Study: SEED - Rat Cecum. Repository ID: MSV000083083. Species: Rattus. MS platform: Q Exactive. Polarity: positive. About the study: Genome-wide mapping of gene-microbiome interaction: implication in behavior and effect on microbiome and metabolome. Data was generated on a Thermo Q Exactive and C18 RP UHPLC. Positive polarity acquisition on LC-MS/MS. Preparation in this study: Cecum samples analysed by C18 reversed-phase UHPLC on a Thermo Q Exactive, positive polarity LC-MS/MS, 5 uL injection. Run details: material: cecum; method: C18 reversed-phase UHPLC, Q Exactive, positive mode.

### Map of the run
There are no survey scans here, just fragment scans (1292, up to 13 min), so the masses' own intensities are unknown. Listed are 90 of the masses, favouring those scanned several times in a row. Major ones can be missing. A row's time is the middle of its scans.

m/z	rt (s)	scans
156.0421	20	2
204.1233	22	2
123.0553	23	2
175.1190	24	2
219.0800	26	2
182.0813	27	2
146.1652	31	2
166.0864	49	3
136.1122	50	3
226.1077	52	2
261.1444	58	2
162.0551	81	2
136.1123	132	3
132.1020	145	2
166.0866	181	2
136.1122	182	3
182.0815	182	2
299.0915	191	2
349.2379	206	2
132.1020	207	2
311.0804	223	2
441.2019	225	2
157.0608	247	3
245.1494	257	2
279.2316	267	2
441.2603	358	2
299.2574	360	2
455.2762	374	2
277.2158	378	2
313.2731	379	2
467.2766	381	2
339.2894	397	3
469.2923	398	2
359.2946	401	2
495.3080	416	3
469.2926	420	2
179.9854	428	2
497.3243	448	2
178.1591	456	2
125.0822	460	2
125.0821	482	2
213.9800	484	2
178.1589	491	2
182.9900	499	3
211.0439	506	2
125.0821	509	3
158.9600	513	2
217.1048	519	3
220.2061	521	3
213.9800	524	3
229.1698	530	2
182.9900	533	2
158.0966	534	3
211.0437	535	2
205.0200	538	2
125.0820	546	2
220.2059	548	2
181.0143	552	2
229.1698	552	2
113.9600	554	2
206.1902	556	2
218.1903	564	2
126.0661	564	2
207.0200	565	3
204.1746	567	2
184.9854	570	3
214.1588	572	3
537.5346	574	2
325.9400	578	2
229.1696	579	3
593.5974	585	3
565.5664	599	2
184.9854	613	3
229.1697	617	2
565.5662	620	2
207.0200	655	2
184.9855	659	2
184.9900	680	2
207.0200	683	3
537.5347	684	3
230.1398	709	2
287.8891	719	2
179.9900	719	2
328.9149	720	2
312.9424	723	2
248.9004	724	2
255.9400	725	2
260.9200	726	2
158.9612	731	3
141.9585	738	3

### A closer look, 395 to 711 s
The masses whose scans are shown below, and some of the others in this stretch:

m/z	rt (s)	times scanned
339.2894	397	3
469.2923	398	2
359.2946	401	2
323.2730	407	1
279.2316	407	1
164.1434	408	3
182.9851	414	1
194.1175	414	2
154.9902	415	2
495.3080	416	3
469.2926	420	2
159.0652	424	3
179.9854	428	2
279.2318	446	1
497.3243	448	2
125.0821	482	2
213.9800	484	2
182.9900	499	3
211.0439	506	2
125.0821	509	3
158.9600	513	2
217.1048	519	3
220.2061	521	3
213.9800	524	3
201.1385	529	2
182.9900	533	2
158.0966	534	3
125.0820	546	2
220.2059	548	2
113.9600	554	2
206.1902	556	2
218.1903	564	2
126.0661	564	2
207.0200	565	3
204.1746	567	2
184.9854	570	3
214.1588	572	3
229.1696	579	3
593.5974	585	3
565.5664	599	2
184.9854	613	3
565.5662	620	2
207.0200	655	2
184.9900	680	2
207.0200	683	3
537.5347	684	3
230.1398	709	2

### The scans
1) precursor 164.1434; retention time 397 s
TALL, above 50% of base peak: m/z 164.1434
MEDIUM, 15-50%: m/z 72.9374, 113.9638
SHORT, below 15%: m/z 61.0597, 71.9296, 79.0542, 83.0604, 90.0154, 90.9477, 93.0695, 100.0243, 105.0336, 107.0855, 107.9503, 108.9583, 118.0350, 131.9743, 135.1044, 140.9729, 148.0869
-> Likely inorganic or metal-containing ion.

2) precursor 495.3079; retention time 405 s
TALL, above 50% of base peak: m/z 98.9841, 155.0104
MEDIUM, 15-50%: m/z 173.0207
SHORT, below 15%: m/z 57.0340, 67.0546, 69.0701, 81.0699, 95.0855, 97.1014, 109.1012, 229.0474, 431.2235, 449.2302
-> Fragment formulas: 155.0104 C3H8O5P+, 98.9841 H4O4P+. Ion C24H48O8P+, likely [M+H]+ of C24H47O8P; structure open. Likely class: Glycerophospholipids.

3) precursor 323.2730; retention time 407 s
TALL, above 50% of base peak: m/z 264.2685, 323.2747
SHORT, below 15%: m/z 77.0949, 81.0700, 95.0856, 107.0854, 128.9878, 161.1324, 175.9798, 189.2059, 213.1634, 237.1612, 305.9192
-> Best ion formula, uncertain: C24H35+. This scan alone may not settle the call.

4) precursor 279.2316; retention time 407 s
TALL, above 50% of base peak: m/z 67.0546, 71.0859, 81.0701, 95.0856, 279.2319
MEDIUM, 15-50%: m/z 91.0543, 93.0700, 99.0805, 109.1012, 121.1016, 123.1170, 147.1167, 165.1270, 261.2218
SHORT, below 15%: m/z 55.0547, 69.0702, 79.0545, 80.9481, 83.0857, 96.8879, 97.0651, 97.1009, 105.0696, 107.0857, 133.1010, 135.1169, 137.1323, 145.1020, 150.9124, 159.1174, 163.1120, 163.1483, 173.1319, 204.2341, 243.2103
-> Fragment formulas: 95.0856 C7H11+, 81.0701 C6H9+, 71.0859 C5H11+, 67.0546 C5H7+. The ion is C18H31O2+. Likely class: Fatty Acyls. May be an in-source fragment.

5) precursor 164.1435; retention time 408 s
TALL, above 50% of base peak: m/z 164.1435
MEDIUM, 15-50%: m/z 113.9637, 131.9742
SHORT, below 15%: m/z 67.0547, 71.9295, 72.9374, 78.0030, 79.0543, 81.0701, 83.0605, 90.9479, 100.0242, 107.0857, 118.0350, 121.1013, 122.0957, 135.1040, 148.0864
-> Likely inorganic or metal-containing ion. This scan alone may not settle the call.

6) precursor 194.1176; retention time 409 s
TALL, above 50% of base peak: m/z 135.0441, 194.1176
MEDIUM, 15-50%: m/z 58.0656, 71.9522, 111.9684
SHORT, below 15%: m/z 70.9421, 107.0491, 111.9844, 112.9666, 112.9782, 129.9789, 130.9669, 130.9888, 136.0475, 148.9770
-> Assigned ions: 135.0441 C8H7O2+, 107.0491 C7H7O+, 58.0656 C3H8N+. Ion C11H16NO2+, likely [M]+ of C11H16NO2; structure open.
Ranked candidates for C11H16NO2 [M]+: (4-carboxyphenyl)methyl-trimethylazanium, C[N+](C)(C)Cc1ccc(C(=O)O)cc1 48% | (3-carboxyphenyl)methyl-trimethylazanium, C[N+](C)(C)Cc1cccc(C(=O)O)c1 3% | other 49%

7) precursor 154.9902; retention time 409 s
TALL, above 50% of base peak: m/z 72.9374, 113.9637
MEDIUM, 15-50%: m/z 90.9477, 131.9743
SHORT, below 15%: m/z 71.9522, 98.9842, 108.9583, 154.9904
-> Likely inorganic or metal-containing ion.

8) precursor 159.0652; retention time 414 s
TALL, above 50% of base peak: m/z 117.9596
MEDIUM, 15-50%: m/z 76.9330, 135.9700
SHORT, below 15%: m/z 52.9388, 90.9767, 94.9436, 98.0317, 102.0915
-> Likely inorganic or metal-containing ion.

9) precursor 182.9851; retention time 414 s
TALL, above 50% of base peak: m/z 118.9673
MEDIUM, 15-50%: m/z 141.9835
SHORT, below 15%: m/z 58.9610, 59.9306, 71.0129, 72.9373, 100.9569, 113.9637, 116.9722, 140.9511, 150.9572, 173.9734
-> Likely inorganic or metal-containing ion.

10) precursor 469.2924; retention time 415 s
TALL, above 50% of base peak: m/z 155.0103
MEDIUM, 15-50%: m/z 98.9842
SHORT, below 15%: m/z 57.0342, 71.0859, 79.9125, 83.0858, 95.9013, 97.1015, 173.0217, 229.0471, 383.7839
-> Tentatively the lipid LPG O-16:1 (C22H45O8P, [M+H]+).

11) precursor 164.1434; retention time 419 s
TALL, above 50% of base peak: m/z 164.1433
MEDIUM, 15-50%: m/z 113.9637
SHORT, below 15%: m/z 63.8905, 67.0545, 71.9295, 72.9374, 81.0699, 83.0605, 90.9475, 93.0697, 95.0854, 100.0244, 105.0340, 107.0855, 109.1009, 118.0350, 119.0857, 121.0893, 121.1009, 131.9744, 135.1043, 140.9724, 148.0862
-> Likely inorganic or metal-containing ion. This scan alone may not settle the call.

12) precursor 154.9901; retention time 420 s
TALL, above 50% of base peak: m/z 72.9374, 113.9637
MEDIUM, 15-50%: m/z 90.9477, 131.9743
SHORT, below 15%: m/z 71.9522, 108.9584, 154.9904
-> Likely inorganic or metal-containing ion.

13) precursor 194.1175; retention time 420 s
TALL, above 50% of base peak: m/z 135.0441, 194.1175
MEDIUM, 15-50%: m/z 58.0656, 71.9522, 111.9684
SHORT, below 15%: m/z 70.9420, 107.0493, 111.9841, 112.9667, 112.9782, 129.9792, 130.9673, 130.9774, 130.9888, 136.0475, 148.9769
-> Fragments: 135.0441 C8H7O2+, 58.0656 C3H8N+. Ion C11H16NO2+, likely [M]+ of C11H16NO2; structure open.
Ranked candidates for C11H16NO2 [M]+: (4-carboxyphenyl)methyl-trimethylazanium, C[N+](C)(C)Cc1ccc(C(=O)O)cc1 53% | other 47%

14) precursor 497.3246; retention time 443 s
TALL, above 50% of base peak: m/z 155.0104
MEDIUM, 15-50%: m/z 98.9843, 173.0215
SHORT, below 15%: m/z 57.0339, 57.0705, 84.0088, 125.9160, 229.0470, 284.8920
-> Fragment formulas: 173.0215 C3H10O6P+, 155.0104 C3H8O5P+, 98.9843 H4O4P+. Lipid LPG O-18:1 (C24H49O8P, [M+H]+); chains and positions are not fixed.

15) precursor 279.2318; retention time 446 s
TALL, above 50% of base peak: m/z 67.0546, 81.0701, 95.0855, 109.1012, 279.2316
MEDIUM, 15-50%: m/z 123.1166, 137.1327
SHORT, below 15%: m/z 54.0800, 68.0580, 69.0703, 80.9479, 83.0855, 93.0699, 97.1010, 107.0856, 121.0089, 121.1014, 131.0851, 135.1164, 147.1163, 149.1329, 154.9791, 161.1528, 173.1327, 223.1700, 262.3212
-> Assigned ions: 95.0855 C7H11+, 81.0701 C6H9+, 67.0546 C5H7+. The ion is C18H31O2+. Likely class: Fatty Acyls.

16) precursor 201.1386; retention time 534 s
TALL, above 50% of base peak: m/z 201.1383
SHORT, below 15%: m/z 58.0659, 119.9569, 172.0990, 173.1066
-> Peaks explained: 173.1066 C11H13N2+, 58.0659 C3H8N+. Ion C13H17N2+, likely [M+H]+ of C13H16N2; structure open.

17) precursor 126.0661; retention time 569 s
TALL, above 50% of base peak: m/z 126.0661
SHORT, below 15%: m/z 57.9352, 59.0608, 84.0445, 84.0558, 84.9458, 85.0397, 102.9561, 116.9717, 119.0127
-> Fragment formulas: 84.0445 C4H6NO+, 59.0608 C2H7N2+. Ion C5H8N3O+, likely [M+H]+ of C5H7N3O; structure open.
Ranked candidates for C5H7N3O [M+H]+: 2-amino-4-hydroxy-6-methylpyrimidine, Cc1cc(O)nc(N)n1 48% | other 52%

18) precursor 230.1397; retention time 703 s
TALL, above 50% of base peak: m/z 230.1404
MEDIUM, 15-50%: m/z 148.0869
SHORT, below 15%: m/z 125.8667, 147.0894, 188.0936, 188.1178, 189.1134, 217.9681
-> Peaks explained: 189.1134 C10H13N4+, 188.1178 C11H14N3+, 188.0936 C9H10N5+, 148.0869 C8H10N3+. Ion C12H16N5+, likely [M+H]+ of C12H15N5; structure open.
Ranked candidates for C12H15N5 [M+H]+: Cc1cc(Nc2cc(C)nc(C)n2)nc(C)n1 32% | other 68%

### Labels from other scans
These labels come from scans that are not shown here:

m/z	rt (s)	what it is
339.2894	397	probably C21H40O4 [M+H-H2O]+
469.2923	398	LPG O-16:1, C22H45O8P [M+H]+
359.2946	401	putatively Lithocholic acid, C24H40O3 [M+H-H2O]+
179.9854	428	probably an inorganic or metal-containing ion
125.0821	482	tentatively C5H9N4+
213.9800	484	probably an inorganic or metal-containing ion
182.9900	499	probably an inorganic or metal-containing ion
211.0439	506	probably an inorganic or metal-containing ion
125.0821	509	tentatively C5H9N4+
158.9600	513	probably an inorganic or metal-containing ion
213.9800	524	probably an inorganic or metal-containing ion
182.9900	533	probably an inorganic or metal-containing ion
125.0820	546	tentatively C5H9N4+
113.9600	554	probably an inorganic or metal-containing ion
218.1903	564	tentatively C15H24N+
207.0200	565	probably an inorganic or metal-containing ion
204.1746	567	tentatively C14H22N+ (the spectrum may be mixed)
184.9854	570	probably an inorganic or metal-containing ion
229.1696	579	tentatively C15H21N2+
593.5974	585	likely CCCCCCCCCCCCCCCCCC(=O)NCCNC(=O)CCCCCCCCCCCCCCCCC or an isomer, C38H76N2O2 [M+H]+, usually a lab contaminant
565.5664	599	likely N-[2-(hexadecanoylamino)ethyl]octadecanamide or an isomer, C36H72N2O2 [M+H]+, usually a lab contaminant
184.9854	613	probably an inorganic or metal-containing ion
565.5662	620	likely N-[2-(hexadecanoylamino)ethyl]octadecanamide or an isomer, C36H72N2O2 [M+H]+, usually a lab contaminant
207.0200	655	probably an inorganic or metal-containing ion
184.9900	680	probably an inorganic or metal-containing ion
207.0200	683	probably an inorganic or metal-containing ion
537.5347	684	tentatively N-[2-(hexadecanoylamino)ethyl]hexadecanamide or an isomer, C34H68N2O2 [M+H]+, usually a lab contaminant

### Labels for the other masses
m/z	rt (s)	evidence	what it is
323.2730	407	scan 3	tentatively C24H35+
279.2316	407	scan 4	C18H31O2+
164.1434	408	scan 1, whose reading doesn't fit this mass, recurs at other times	unlabelled (perhaps background, or a peak's tail)
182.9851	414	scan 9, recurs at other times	probably an inorganic or metal-containing ion (perhaps background, or a peak's tail)
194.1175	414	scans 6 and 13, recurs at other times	probably C11H16NO2 [M]+ (perhaps background, or a peak's tail)
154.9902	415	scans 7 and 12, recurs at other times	probably an inorganic or metal-containing ion (perhaps background, or a peak's tail)
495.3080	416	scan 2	probably C24H47O8P [M+H]+
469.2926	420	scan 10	tentatively LPG O-16:1, C22H45O8P [M+H]+
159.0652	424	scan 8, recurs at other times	probably an inorganic or metal-containing ion (perhaps background, or a peak's tail)
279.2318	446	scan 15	C18H31O2+
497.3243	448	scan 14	LPG O-18:1, C24H49O8P [M+H]+
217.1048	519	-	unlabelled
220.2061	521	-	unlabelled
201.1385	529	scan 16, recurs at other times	probably C13H16N2 [M+H]+ (perhaps background, or a peak's tail)
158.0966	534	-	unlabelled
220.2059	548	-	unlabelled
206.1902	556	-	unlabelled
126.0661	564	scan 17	probably C5H7N3O [M+H]+
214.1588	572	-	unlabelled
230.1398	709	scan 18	probably C12H15N5 [M+H]+